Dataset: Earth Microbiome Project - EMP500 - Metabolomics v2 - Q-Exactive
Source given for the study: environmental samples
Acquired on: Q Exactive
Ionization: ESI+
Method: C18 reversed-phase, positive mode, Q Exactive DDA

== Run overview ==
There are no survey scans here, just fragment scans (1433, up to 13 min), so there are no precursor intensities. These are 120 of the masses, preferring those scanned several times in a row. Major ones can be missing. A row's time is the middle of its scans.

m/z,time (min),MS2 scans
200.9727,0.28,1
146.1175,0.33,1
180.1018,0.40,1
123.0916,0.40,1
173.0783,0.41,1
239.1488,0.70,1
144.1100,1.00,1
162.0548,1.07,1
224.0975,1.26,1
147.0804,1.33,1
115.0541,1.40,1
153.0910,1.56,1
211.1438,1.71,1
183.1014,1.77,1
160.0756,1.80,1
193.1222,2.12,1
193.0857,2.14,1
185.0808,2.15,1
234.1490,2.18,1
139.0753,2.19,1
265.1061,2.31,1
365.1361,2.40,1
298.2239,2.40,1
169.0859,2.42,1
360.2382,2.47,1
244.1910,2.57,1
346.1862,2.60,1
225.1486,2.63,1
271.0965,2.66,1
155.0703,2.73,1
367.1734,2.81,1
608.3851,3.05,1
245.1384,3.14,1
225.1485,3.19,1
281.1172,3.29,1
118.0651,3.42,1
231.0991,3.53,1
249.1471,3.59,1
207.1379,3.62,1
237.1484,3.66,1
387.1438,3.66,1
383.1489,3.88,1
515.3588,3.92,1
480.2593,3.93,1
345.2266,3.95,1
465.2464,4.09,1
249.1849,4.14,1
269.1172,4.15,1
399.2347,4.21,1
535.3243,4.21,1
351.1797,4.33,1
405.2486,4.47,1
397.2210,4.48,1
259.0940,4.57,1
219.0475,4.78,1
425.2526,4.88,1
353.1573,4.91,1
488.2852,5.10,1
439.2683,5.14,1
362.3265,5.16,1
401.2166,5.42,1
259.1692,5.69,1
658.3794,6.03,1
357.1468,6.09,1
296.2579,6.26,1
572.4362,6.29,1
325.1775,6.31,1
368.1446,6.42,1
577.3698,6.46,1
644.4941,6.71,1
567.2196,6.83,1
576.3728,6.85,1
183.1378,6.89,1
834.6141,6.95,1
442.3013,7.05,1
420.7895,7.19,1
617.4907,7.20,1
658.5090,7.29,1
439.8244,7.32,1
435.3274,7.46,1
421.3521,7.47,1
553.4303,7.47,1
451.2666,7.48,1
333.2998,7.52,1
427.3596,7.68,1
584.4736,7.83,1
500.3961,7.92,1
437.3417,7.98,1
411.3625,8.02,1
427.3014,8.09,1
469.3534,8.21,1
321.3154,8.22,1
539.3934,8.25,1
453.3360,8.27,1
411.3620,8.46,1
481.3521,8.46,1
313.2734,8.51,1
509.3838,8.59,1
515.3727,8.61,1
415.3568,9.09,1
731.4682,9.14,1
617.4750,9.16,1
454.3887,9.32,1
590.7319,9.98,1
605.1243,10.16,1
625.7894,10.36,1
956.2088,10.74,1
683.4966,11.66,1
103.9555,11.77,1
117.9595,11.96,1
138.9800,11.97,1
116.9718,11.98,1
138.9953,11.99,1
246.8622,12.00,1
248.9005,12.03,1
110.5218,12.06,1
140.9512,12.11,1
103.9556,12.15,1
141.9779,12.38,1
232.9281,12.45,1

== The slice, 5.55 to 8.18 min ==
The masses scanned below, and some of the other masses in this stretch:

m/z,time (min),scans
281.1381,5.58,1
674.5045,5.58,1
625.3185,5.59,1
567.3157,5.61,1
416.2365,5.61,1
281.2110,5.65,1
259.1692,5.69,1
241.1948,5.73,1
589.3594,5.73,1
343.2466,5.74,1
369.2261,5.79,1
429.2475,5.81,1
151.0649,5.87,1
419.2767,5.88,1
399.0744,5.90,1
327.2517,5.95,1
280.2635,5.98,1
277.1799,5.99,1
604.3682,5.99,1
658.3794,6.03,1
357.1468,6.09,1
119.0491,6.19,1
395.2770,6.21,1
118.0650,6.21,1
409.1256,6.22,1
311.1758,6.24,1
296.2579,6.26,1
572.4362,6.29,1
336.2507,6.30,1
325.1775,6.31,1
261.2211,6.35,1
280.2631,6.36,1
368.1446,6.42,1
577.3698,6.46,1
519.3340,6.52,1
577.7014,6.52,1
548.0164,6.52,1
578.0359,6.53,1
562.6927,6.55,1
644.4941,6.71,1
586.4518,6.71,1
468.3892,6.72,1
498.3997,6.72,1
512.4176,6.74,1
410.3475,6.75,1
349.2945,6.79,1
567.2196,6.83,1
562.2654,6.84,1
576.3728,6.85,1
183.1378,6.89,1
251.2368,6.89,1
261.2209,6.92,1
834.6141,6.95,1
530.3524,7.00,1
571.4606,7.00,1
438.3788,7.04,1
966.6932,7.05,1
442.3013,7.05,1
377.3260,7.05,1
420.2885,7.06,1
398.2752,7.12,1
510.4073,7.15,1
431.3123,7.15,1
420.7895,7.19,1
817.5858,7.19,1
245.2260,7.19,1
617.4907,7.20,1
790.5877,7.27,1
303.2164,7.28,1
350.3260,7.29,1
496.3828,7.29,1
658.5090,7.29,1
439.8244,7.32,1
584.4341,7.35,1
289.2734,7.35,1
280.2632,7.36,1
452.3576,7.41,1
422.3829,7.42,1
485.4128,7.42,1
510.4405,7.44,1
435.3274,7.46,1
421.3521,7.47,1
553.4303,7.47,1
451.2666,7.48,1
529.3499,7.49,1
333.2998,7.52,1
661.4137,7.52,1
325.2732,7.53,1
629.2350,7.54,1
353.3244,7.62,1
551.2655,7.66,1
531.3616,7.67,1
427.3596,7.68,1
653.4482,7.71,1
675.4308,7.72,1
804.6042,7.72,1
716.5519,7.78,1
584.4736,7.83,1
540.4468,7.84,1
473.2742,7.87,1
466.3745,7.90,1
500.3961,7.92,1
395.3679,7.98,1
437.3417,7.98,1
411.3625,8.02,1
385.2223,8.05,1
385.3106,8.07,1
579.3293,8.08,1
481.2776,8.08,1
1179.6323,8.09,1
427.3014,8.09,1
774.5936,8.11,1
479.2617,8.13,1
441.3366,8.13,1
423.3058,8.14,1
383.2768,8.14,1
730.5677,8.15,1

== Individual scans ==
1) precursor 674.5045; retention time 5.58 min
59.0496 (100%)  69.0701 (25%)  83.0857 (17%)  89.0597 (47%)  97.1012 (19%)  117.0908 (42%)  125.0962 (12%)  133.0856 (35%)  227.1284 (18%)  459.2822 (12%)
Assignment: Ion formula probably C33H72NO12+. This spectrum alone may not be enough to confirm it.
Structure candidates for C33H68O12 [M+NH4]+, most likely first: CCCCCCCCOCC(C)OCC(C)OCC(C)OCCOCCOCCOCCOCCOCCOCCOCCO (in silico) (15%); CCCCCCCCCCCOCCOCCOCCOCCOCCOCCOCCOCCOCCOCCOCCO (3%); other (82%)
Annotated peaks: 227.1284 C12H19O4+; 133.0856 C6H13O3+; 125.0962 C8H13O+; 117.0908 C6H13O2+; 97.1012 C7H13+; 89.0597 C4H9O2+; 83.0857 C6H11+; 69.0701 C5H9+; 59.0496 C3H7O+

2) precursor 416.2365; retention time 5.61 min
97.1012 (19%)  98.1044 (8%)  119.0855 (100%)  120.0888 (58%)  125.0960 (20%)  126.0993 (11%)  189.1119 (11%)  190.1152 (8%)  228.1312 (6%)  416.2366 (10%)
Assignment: Low-mass fragments fit 125.0960 C8H13O+, 119.0855 C9H11+, 97.1012 C7H13+.

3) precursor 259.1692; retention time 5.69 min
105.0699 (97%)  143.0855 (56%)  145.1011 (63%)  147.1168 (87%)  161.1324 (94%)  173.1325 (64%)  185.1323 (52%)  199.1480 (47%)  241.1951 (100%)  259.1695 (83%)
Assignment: Composition C17H23O2+; not identified further.
Annotated peaks: 259.1695 precursor; 199.1480 C15H19+; 185.1323 C14H17+; 173.1325 C13H17+; 161.1324 C12H17+; 147.1168 C11H15+; 145.1011 C11H13+; 143.0855 C11H11+; 105.0699 C8H9+

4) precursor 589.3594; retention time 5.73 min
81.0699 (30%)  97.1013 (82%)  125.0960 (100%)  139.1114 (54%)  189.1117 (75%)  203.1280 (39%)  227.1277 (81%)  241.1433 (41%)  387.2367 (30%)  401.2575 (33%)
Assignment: Ion formula probably C30H53O11+.
Annotated peaks: 387.2367 C20H35O7+; 241.1433 C13H21O4+; 227.1277 C12H19O4+; 203.1280 C10H19O4+; 189.1117 C9H17O4+; 139.1114 C9H15O+; 125.0960 C8H13O+; 97.1013 C7H13+; 81.0699 C6H9+

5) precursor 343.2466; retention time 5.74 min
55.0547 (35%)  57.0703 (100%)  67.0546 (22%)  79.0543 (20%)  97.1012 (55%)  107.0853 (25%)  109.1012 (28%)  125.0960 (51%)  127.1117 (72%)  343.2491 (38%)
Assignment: Ion formula probably C19H35O5+.
Annotated peaks: 343.2491 precursor; 127.1117 C8H15O+; 125.0960 C8H13O+; 109.1012 C8H13+; 107.0853 C8H11+; 97.1012 C7H13+; 79.0543 C6H7+; 67.0546 C5H7+; 57.0703 C4H9+; 55.0547 C4H7+

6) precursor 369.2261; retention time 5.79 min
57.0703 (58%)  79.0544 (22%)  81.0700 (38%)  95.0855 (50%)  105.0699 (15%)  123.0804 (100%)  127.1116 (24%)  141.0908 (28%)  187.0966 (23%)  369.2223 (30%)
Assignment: Likely formula C20H32O6 ([M+H]+, ion C20H33O6+).
Annotated peaks: 187.0966 C9H15O4+; 141.0908 C8H13O2+; 127.1116 C8H15O+; 123.0804 C8H11O+; 105.0699 C8H9+; 95.0855 C7H11+; 81.0700 C6H9+; 79.0544 C6H7+; 57.0703 C4H9+

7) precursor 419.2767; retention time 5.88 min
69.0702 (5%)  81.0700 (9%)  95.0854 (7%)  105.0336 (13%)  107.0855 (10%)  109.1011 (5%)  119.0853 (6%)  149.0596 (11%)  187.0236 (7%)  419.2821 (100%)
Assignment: Ranked ion formulas (unconfirmed): C23H40NaO5+ 0.12. Low-mass fragments fit 119.0853 C9H11+, 109.1011 C8H13+, 107.0855 C8H11+, 95.0854 C7H11+, 81.0700 C6H9+, 69.0702 C5H9+.

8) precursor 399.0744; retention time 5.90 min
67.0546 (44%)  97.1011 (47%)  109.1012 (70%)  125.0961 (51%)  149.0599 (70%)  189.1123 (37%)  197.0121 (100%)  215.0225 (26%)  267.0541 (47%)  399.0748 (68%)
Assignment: Low-mass fragments fit 125.0961 C8H13O+, 109.1012 C8H13+, 97.1011 C7H13+, 67.0546 C5H7+.

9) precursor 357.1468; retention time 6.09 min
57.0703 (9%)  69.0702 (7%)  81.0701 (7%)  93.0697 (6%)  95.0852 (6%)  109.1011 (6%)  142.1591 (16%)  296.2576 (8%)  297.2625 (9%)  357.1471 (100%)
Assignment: Low-mass fragments fit 142.1591 C9H20N+, 109.1011 C8H13+, 95.0852 C7H11+, 93.0697 C7H9+, 81.0701 C6H9+, 69.0702 C5H9+, 57.0703 C4H9+.

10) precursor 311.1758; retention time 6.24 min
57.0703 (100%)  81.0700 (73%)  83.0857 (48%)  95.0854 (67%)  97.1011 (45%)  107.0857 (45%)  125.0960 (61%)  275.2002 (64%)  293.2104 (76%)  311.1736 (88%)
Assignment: Neutral losses: HCl to 275.2002. Low-mass fragments fit 125.0960 C8H13O+, 107.0857 C8H11+, 97.1011 C7H13+, 95.0854 C7H11+, 83.0857 C6H11+, 81.0700 C6H9+, 57.0703 C4H9+.

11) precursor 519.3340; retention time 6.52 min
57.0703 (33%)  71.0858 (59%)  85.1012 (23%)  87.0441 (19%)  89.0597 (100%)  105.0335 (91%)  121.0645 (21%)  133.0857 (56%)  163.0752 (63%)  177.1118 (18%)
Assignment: Low-mass fragments fit 133.0857 C6H13O3+, 121.0645 C8H9O+, 89.0597 C4H9O2+, 87.0441 C4H7O2+, 85.1012 C6H13+, 71.0858 C5H11+, 57.0703 C4H9+.

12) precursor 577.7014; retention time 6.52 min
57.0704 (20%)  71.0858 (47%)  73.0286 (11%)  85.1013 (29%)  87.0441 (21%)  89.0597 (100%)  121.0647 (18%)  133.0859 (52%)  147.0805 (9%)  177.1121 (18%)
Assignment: Low-mass fragments fit 133.0859 C6H13O3+, 121.0647 C8H9O+, 89.0597 C4H9O2+, 87.0441 C4H7O2+, 85.1013 C6H13+, 73.0286 C3H5O2+, 71.0858 C5H11+, 57.0704 C4H9+.

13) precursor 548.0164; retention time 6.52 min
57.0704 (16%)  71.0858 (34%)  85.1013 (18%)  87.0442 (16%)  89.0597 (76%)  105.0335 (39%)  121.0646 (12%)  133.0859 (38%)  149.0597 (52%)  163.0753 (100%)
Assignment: Ranked ion formulas (unconfirmed): C18H14NO19+ 0.22. Low-mass fragments fit 133.0859 C6H13O3+, 121.0646 C8H9O+, 89.0597 C4H9O2+, 87.0442 C4H7O2+, 85.1013 C6H13+, 71.0858 C5H11+, 57.0704 C4H9+.

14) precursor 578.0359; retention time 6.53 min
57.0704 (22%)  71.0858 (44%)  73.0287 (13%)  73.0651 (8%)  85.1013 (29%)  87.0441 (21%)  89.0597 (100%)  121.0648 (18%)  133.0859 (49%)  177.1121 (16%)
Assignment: Low-mass fragments fit 133.0859 C6H13O3+, 121.0648 C8H9O+, 89.0597 C4H9O2+, 87.0441 C4H7O2+, 85.1013 C6H13+, 73.0651 C4H9O+, 73.0287 C3H5O2+, 71.0858 C5H11+, 57.0704 C4H9+.

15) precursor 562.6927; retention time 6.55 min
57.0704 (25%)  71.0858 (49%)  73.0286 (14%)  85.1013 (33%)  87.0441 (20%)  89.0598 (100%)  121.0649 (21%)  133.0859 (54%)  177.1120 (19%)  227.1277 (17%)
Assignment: Low-mass fragments fit 133.0859 C6H13O3+, 121.0649 C8H9O+, 89.0598 C4H9O2+, 87.0441 C4H7O2+, 85.1013 C6H13+, 73.0286 C3H5O2+, 71.0858 C5H11+, 57.0704 C4H9+.

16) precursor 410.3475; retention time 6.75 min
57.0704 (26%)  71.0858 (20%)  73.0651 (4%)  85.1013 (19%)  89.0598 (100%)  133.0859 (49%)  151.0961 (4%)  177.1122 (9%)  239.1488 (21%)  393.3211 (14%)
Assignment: [M+NH4]+ of C21H44O6; a weak lead is 2-[2-[2-[2-(2-undecoxyethoxy)ethoxy]ethoxy]ethoxy]ethanol, CCCCCCCCCCCOCCOCCOCCOCCOCCO or something close to it. Class: Organooxygen compounds.
Annotated peaks: 393.3211 C21H45O6+; 239.1488 C10H23O6+; 85.1013 C6H13+; 73.0651 C4H9O+; 71.0858 C5H11+; 57.0704 C4H9+

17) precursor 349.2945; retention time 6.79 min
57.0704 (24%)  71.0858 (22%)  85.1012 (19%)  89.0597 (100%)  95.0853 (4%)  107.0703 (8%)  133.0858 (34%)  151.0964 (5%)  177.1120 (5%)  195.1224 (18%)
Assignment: [M+H]+ of C19H40O5; probably 2-[2-[2-(2-undecoxyethoxy)ethoxy]ethoxy]ethanol, CCCCCCCCCCCOCCOCCOCCOCCO or a near isomer.
Annotated peaks: 195.1224 C8H19O5+; 151.0964 C6H15O4+; 107.0703 C4H11O3+; 95.0853 C7H11+; 85.1012 C6H13+; 71.0858 C5H11+; 57.0704 C4H9+

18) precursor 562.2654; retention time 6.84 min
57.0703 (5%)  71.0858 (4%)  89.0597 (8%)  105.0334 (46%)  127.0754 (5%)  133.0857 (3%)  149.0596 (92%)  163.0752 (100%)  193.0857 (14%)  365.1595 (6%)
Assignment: Likely formula C29H36O10 ([M+NH4]+, ion C29H40NO10+).
Annotated peaks: 365.1595 C19H25O7+; 193.0857 C11H13O3+; 163.0752 C10H11O2+; 149.0596 C9H9O2+; 127.0754 C7H11O2+; 105.0334 C7H5O+; 89.0597 C4H9O2+; 71.0858 C5H11+; 57.0703 C4H9+

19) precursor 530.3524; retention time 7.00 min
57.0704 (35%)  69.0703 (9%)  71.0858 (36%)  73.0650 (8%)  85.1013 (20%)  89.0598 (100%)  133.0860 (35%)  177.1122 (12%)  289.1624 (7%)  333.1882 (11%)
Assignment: Low-mass fragments fit 133.0860 C6H13O3+, 89.0598 C4H9O2+, 85.1013 C6H13+, 73.0650 C4H9O+, 71.0858 C5H11+, 69.0703 C5H9+, 57.0704 C4H9+.

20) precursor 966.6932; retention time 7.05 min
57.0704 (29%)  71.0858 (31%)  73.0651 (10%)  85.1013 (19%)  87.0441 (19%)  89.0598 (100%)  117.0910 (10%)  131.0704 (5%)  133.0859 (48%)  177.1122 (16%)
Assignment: [M+NH4]+ of C47H96O18; a weak lead is CCCCCCCCCCCCCOCCOCCOCCOCCOCCOCCOCCOCCOCCOCCOCCOCCOCCOCCOCCOCCOCCO or something close to it.
Structure candidates for C47H96O18 [M+NH4]+, most likely first: CCCCCCCCCCCCCOCCOCCOCCOCCOCCOCCOCCOCCOCCOCCOCCOCCOCCOCCOCCOCCOCCO (28%); CC(C)CCCCCCCCCCOCCOCCOCCOCCOCCOCCOCCOCCOCCOCCOCCOCCOCCOCCOCCOCCOCCO (15%); other (57%)
Annotated peaks: 177.1122 C8H17O4+; 133.0859 C6H13O3+; 131.0704 C6H11O3+; 117.0910 C6H13O2+; 89.0598 C4H9O2+; 87.0441 C4H7O2+; 85.1013 C6H13+; 73.0651 C4H9O+; 71.0858 C5H11+; 57.0704 C4H9+

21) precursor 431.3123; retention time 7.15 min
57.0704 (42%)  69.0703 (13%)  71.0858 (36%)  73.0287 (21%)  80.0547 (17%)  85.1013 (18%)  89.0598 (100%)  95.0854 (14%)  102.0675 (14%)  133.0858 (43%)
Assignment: Ion formula probably C25H44NaO4+. This ion alone may not settle the call.
Annotated peaks: 95.0854 C7H11+; 85.1013 C6H13+; 73.0287 C3H5O2+; 71.0858 C5H11+; 69.0703 C5H9+; 57.0704 C4H9+

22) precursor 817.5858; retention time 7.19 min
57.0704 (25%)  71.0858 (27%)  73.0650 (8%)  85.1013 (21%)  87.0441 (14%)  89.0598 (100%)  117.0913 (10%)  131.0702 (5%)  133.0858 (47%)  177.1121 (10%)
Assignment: Ion formula probably C41H85O15+.
Annotated peaks: 177.1121 C8H17O4+; 133.0858 C6H13O3+; 131.0702 C6H11O3+; 117.0913 C6H13O2+; 89.0598 C4H9O2+; 87.0441 C4H7O2+; 85.1013 C6H13+; 73.0650 C4H9O+; 71.0858 C5H11+; 57.0704 C4H9+

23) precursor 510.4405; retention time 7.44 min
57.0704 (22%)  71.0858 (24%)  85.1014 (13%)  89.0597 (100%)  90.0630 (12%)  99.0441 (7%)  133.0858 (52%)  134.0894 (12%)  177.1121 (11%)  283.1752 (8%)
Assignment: Low-mass fragments fit 133.0858 C6H13O3+, 99.0441 C5H7O2+, 89.0597 C4H9O2+, 85.1014 C6H13+, 71.0858 C5H11+, 57.0704 C4H9+.

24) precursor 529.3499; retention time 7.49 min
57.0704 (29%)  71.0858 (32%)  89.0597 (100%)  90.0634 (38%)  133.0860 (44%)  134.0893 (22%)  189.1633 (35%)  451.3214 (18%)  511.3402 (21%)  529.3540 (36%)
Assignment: Neutral losses: H2O to 511.3402. Low-mass fragments fit 133.0860 C6H13O3+, 89.0597 C4H9O2+, 71.0858 C5H11+, 57.0704 C4H9+.

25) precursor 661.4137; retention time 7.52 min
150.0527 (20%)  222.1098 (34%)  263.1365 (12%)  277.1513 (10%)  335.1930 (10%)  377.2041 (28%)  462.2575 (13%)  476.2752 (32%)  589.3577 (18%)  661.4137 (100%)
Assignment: Likely formula C33H58N4O8 ([M+Na]+, ion C33H58N4NaO8+).
Structure candidates for C33H58N4O8 [M+Na]+, most likely first: Sporidesmolide-I, CC(C)CC1N=C(O)C(C(C)C)N=C(O)C(C(C)C)OC(=O)C(CC(C)C)N(C)C(=O)C(C(C)C)N=C(O)C(C(C)C)OC1=O (16%); CC(C)CC1NC(=O)C(C(C)C)NC(=O)CC(C)COC(=O)C(CC(C)C)N(C)C(=O)C(C(C)C)NC(=O)C(C(C)C)OC1=O (14%); other (70%)
Annotated peaks: 661.4137 precursor; 476.2752 C25H38N3O6+; 462.2575 C22H37N3NaO6+; 263.1365 C12H20N2NaO3+; 222.1098 C10H17NNaO3+; 150.0527 C6H9NNaO2+

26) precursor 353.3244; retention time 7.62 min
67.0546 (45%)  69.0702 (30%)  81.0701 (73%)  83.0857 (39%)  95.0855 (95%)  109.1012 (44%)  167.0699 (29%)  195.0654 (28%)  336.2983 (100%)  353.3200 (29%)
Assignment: Ion formula probably C22H42NO2+. What was isolated is the M+1 isotope of that ion.

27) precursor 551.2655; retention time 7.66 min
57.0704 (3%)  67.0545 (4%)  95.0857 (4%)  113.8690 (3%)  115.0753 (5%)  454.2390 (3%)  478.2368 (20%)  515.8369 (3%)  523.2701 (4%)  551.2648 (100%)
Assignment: Ranked ion formulas (unconfirmed): C33H35N4O4+ 0.15. Neutral losses: CO to 523.2701. Low-mass fragments fit 115.0753 C6H11O2+, 95.0857 C7H11+, 67.0545 C5H7+, 57.0704 C4H9+.

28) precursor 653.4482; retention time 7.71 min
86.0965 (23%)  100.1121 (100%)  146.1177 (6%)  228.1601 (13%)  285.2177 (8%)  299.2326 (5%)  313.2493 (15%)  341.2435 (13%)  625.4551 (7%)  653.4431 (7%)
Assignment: [M+H]+ of C34H60N4O8; a weak lead is Sporidesmolide II, CCC(C)C1N=C(O)C(C(C)C)OC(=O)C(CC(C)C)N(C)C(=O)C(C(C)C)N=C(O)C(C(C)C)OC(=O)C(CC(C)C)N=C1O or something close to it.
Annotated peaks: 653.4431 precursor; 625.4551 C33H61N4O7+; 341.2435 C18H33N2O4+; 313.2493 C17H33N2O3+; 299.2326 C16H31N2O3+; 285.2177 C15H29N2O3+; 228.1601 C12H22NO3+; 146.1177 C7H16NO2+; 100.1121 C6H14N+; 86.0965 C5H12N+

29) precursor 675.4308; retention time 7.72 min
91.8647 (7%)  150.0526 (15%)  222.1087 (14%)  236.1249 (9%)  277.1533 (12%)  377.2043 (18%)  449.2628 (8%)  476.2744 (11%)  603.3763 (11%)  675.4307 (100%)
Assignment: Appears at about the same time as scan 28, and together they fit one molecule, C34H60N4O8, as [M+H]+ there and [M+Na]+ here. So this ion is probably C34H60N4NaO8+.
Annotated peaks: 675.4307 precursor; 449.2628 C22H38N2NaO6+; 377.2043 C18H30N2NaO5+; 222.1087 C7H16N3O5+; 150.0526 C6H9NNaO2+

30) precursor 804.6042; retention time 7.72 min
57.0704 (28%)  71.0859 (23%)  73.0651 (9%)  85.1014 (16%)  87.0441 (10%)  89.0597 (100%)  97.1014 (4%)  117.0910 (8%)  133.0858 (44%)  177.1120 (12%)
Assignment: [M+NH4]+ of C40H82O14; a weak lead is CCCCCCCCCCCCCCOCCOCCOCCOCCOCCOCCOCCOCCOCCOCCOCCOCCOCCO or something close to it. Class: Organooxygen compounds.
Annotated peaks: 177.1120 C8H17O4+; 133.0858 C6H13O3+; 117.0910 C6H13O2+; 97.1014 C7H13+; 89.0597 C4H9O2+; 87.0441 C4H7O2+; 85.1014 C6H13+; 73.0651 C4H9O+; 71.0859 C5H11+; 57.0704 C4H9+

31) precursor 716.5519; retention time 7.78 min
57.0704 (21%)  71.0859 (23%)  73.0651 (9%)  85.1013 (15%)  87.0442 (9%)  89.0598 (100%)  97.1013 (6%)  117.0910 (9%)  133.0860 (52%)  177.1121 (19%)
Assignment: [M+NH4]+ of C36H74O12; a weak lead is CCCCCCCCCCCCCCOCCOCCOCCOCCOCCOCCOCCOCCOCCOCCOCCO or something close to it. Class: Organooxygen compounds.
Annotated peaks: 177.1121 C8H17O4+; 133.0860 C6H13O3+; 117.0910 C6H13O2+; 97.1013 C7H13+; 89.0598 C4H9O2+; 87.0442 C4H7O2+; 85.1013 C6H13+; 73.0651 C4H9O+; 71.0859 C5H11+; 57.0704 C4H9+

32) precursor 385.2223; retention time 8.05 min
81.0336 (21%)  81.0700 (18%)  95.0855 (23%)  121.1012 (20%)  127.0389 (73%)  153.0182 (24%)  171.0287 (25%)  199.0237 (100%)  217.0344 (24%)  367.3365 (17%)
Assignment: Likely formula C20H32O7 ([M+H]+, ion C20H33O7+).
Annotated peaks: 217.0344 C8H9O7+; 199.0237 C8H7O6+; 171.0287 C7H7O5+; 153.0182 C7H5O4+; 127.0389 C6H7O3+; 121.1012 C9H13+; 95.0855 C7H11+; 81.0700 C6H9+; 81.0336 C5H5O+

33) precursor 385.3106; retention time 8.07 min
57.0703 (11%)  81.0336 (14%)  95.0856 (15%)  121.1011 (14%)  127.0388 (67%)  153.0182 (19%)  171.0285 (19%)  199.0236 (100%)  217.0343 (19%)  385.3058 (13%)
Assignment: Ion formula probably C26H41O2+. This scan alone may not settle the call. Much of the strong signal is not assigned to this ion.

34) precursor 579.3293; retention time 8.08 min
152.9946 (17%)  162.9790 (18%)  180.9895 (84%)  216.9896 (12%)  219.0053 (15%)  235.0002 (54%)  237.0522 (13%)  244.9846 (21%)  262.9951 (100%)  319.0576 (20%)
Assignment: Likely formula C28H51O10P ([M+H]+, ion C28H52O10P+).
Structure candidates for C28H51O10P [M+H]+, most likely first: CCCCOC(=O)CC(C(=O)OCCCC)P(=O)(OCCCC)C(CC(=O)OCCCC)C(=O)OCCCC (in silico) (18%); other (82%)
Annotated peaks: 262.9951 C8H8O8P+; 244.9846 C8H6O7P+; 237.0522 C8H14O6P+; 235.0002 C7H8O7P+; 219.0053 C7H8O6P+; 216.9896 C7H6O6P+; 180.9895 C4H6O6P+; 162.9790 C4H4O5P+; 152.9946 C3H6O5P+

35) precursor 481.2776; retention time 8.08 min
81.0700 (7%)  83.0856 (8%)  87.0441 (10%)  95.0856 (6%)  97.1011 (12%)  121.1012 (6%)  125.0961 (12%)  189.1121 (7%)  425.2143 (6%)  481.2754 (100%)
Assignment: Likely formula C24H42O8 ([M+Na]+, ion C24H42NaO8+). This ion alone may not settle the call.
Annotated peaks: 481.2754 precursor; 425.2143 C20H34NaO8+; 189.1121 C9H17O4+; 125.0961 C8H13O+; 121.1012 C9H13+; 97.1011 C7H13+; 95.0856 C7H11+; 87.0441 C4H7O2+; 83.0856 C6H11+; 81.0700 C6H9+

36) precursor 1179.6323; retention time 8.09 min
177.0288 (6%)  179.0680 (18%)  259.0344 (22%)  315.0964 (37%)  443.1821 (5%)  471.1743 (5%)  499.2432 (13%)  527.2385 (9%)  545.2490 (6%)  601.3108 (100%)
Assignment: Elutes with scan 34, and the two masses fit one molecule, C28H51O10P, as [M+H]+ there and [2M+Na]+ here. The ion is then C56H102NaO20P2+.

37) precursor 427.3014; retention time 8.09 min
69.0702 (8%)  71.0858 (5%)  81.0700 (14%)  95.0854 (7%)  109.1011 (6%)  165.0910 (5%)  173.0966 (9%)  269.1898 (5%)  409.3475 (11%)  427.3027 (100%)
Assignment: Low-mass fragments fit 165.0910 C10H13O2+, 109.1011 C8H13+, 95.0854 C7H11+, 81.0700 C6H9+, 71.0858 C5H11+, 69.0702 C5H9+.

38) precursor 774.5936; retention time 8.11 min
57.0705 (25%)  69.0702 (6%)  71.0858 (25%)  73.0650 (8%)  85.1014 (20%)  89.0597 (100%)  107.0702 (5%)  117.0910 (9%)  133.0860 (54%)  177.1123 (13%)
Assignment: Likely formula C39H80O13 ([M+NH4]+, ion C39H84NO13+).
Structure candidates for C39H80O13 [M+NH4]+, most likely first: CCCCCCCCCCCCCCCOCCOCCOCCOCCOCCOCCOCCOCCOCCOCCOCCOCCO (8%); CCCCCCCCCCCCCOCC(C)OCC(C)OCCOCCOCCOCCOCCOCCOCCOCCOCCOCCO (in silico) (3%); CCCCCCCCCCCCOCC(C)OCC(C)OCC(C)OCCOCCOCCOCCOCCOCCOCCOCCOCCO (in silico) (3%); other (86%)
Annotated peaks: 177.1123 C8H17O4+; 133.0860 C6H13O3+; 117.0910 C6H13O2+; 107.0702 C4H11O3+; 89.0597 C4H9O2+; 85.1014 C6H13+; 73.0650 C4H9O+; 71.0858 C5H11+; 69.0702 C5H9+; 57.0705 C4H9+

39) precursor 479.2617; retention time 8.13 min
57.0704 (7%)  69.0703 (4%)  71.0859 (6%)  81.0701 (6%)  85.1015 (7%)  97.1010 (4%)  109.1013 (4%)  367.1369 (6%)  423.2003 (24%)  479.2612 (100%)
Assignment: Ion formula probably C24H40NaO8+. This scan alone may not settle the call.
Annotated peaks: 479.2612 precursor; 367.1369 C16H24NaO8+; 109.1013 C8H13+; 97.1010 C7H13+; 85.1015 C6H13+; 81.0701 C6H9+; 71.0859 C5H11+; 69.0703 C5H9+; 57.0704 C4H9+

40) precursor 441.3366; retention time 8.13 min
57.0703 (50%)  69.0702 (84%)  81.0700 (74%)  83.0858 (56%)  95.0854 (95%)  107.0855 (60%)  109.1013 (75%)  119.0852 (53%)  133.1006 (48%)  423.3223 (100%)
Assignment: Composition C29H45O3+; not identified further.
Structure candidates for C29H46O4 [M+H-H2O]+, most likely first: CCC(CCC(C)C1CCC2C3CC=C4C(=O)C(O)(C(=O)OC)CC4C3CCC12C)C(C)C (7%); CC(=O)OC1C=C2OC(=O)CC3C(CCC4(C)C(C(C)CCCC(C)C)CCC34)C2(C)CC1 (4%); CC(C)CCCC(C)C1CCC2C3C(=O)C=C4CC(O)(CC(=O)O)CCC4(C)C3CCC12C (4%); other (85%)
Annotated peaks: 133.1006 C10H13+; 119.0852 C9H11+; 109.1013 C8H13+; 107.0855 C8H11+; 95.0854 C7H11+; 83.0858 C6H11+; 81.0700 C6H9+; 69.0702 C5H9+; 57.0703 C4H9+

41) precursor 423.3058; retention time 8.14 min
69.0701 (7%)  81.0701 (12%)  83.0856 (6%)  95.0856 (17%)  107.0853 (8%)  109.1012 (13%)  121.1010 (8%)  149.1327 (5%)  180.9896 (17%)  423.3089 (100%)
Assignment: Low-mass fragments fit 149.1327 C11H17+, 121.1010 C9H13+, 109.1012 C8H13+, 107.0853 C8H11+, 95.0856 C7H11+, 83.0856 C6H11+, 81.0701 C6H9+, 69.0701 C5H9+.

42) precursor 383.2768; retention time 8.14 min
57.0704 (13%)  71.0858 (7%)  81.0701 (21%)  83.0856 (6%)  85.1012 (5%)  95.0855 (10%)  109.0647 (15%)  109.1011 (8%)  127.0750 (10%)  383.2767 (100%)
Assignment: Ion formula probably C20H40NaO5+. This ion alone may not settle the call.
Annotated peaks: 383.2767 precursor; 127.0750 C7H11O2+; 109.1011 C8H13+; 109.0647 C7H9O+; 95.0855 C7H11+; 85.1012 C6H13+; 83.0856 C6H11+; 81.0701 C6H9+; 71.0858 C5H11+; 57.0704 C4H9+

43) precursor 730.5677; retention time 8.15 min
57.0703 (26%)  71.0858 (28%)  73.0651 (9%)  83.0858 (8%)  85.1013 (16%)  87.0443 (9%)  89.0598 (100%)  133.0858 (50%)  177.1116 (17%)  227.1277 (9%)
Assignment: [M+NH4]+ of C37H76O12; a weak lead is CCCCCCCCCCCCCCCOCCOCCOCCOCCOCCOCCOCCOCCOCCOCCOCCO or something close to it. Class: Organooxygen compounds.
Structure candidates for C37H76O12 [M+NH4]+, most likely first: CCCCCCCCCCCCCCCOCCOCCOCCOCCOCCOCCOCCOCCOCCOCCOCCO (33%); other (67%)
Annotated peaks: 227.1277 C12H19O4+; 177.1116 C8H17O4+; 133.0858 C6H13O3+; 89.0598 C4H9O2+; 87.0443 C4H7O2+; 85.1013 C6H13+; 83.0858 C6H11+; 73.0651 C4H9O+; 71.0858 C5H11+; 57.0703 C4H9+

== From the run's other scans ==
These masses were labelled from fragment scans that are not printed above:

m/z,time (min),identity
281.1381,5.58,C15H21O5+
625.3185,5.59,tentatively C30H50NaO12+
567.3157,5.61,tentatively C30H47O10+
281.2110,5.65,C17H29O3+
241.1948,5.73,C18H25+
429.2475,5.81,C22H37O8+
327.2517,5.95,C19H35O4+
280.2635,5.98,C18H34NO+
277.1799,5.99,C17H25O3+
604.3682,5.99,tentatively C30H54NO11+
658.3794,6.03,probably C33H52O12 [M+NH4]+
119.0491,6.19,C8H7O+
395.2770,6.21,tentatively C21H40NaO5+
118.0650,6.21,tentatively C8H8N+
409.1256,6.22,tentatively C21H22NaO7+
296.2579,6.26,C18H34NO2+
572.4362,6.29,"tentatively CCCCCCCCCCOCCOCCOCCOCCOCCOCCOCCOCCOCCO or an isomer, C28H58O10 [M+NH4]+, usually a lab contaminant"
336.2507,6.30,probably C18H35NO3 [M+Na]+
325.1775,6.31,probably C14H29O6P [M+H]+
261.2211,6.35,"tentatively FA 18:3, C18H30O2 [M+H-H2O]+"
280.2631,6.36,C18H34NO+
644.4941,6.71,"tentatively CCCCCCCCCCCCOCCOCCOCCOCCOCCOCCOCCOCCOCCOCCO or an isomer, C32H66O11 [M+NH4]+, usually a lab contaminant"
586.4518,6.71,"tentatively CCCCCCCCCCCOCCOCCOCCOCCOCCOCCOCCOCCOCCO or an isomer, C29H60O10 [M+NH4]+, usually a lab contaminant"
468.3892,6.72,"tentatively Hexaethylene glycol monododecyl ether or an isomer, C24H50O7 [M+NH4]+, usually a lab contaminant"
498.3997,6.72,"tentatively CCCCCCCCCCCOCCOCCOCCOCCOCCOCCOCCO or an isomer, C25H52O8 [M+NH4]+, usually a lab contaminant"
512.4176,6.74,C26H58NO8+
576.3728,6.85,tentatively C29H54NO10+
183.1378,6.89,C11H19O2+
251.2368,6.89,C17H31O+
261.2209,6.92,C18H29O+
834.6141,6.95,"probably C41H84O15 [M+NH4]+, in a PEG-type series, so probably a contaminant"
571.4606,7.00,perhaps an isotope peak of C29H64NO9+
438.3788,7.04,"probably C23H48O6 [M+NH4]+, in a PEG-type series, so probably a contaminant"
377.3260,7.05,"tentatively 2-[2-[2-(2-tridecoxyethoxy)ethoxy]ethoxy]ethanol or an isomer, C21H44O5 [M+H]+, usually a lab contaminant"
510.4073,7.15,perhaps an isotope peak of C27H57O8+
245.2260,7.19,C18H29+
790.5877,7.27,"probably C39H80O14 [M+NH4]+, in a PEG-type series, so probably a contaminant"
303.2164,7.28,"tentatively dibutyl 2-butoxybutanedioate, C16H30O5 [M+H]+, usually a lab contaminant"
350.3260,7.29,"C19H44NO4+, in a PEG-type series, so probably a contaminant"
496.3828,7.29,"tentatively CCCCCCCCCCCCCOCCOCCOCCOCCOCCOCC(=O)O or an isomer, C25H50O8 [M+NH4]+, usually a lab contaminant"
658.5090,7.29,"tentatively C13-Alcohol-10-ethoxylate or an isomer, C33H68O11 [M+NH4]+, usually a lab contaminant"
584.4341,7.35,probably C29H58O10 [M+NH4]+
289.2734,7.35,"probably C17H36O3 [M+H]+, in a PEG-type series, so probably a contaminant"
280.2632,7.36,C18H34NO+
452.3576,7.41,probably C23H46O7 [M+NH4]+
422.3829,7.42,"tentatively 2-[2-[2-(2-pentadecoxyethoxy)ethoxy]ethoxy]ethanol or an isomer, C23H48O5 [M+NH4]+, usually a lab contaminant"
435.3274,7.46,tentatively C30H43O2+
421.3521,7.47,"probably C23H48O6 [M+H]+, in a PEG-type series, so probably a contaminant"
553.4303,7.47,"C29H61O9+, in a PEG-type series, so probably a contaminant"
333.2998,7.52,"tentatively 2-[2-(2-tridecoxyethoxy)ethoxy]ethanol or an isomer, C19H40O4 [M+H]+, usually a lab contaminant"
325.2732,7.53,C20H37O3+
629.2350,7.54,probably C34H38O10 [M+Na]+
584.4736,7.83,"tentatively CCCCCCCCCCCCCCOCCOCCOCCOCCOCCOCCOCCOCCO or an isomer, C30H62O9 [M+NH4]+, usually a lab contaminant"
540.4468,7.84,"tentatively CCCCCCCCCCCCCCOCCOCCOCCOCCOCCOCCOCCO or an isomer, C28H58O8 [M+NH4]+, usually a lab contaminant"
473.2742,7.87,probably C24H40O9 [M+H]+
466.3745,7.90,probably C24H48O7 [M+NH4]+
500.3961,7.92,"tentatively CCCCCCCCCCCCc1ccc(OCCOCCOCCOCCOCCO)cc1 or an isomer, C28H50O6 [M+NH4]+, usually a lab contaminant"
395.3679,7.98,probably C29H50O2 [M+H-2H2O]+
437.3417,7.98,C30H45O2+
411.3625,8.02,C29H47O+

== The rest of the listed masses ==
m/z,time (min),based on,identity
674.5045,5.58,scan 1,tentatively C33H72NO12+
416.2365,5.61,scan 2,unlabelled
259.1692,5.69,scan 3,C17H23O2+
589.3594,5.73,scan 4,tentatively C30H53O11+
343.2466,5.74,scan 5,tentatively C19H35O5+
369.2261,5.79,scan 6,probably C20H32O6 [M+H]+
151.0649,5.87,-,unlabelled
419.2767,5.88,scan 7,unlabelled
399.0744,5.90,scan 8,unlabelled
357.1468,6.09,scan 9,unlabelled
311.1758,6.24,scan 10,unlabelled
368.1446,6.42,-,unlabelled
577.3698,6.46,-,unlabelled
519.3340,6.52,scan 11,unlabelled
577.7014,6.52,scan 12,unlabelled
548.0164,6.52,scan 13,unlabelled
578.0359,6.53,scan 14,unlabelled
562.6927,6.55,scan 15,unlabelled
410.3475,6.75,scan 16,"tentatively 2-[2-[2-[2-(2-undecoxyethoxy)ethoxy]ethoxy]ethoxy]ethanol or an isomer, C21H44O6 [M+NH4]+, usually a lab contaminant"
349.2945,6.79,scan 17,"likely 2-[2-[2-(2-undecoxyethoxy)ethoxy]ethoxy]ethanol or an isomer, C19H40O5 [M+H]+, usually a lab contaminant"
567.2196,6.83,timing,probably [M+Na]+ of the molecule that gives 562.2654 (C29H36O10)
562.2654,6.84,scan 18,probably C29H36O10 [M+NH4]+
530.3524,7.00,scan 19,unlabelled
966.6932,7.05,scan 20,"tentatively CCCCCCCCCCCCCOCCOCCOCCOCCOCCOCCOCCOCCOCCOCCOCCOCCOCCOCCOCCOCCOCCO or an isomer, C47H96O18 [M+NH4]+, usually a lab contaminant"
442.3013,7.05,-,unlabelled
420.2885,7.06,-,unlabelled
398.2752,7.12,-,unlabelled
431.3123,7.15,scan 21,tentatively C25H44NaO4+
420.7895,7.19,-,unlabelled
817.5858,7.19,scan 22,"tentatively C41H85O15+, in a PEG-type series, so probably a contaminant"
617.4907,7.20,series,"probably a PEG-type polymer or detergent, in a series with steps of C2H4O"
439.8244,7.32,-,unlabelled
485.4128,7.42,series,"probably a PEG-type polymer or detergent, in a series with steps of C2H4O"
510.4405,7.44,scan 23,unlabelled
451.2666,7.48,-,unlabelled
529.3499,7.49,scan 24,unlabelled
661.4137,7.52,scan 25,probably C33H58N4O8 [M+Na]+
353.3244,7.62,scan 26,perhaps an isotope peak of C22H42NO2+
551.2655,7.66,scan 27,unlabelled
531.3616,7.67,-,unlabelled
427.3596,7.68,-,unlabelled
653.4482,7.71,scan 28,"tentatively Sporidesmolide II or an isomer, C34H60N4O8 [M+H]+"
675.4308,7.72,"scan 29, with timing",probably [M+Na]+ of the molecule that gives 653.4482 (tentatively Sporidesmolide II or an isomer)
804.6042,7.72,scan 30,"tentatively CCCCCCCCCCCCCCOCCOCCOCCOCCOCCOCCOCCOCCOCCOCCOCCOCCOCCO or an isomer, C40H82O14 [M+NH4]+, usually a lab contaminant"
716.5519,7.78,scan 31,"tentatively CCCCCCCCCCCCCCOCCOCCOCCOCCOCCOCCOCCOCCOCCOCCOCCO or an isomer, C36H74O12 [M+NH4]+, usually a lab contaminant"
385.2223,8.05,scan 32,probably C20H32O7 [M+H]+
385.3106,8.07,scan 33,tentatively C26H41O2+ (the spectrum may be mixed)
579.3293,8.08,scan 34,probably C28H51O10P [M+H]+
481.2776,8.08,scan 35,probably C24H42O8 [M+Na]+
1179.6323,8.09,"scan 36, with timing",probably [2M+Na]+ of the molecule that gives 579.3293 (C28H51O10P)
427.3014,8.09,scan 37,unlabelled
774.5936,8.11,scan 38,probably C39H80O13 [M+NH4]+
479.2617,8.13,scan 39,tentatively C24H40NaO8+
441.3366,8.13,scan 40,C29H45O3+
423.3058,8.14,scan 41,unlabelled
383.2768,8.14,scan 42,tentatively C20H40NaO5+
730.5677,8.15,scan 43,"tentatively CCCCCCCCCCCCCCCOCCOCCOCCOCCOCCOCCOCCOCCOCCOCCOCCO or an isomer, C37H76O12 [M+NH4]+, usually a lab contaminant"

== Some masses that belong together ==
- At 6.84 min, 2 masses probably come from one molecule, C29H36O10: 562.2654 [M+NH4]+ and 567.2196 [M+Na]+.
- At 7.71 min, 2 masses probably come from one molecule, tentatively Sporidesmolide II or an isomer (C34H60N4O8): 653.4482 [M+H]+ and 675.4308 [M+Na]+.
- At 8.08 min, 2 masses probably come from one molecule, C28H51O10P: 579.3293 [M+H]+ and 1179.6323 [2M+Na]+.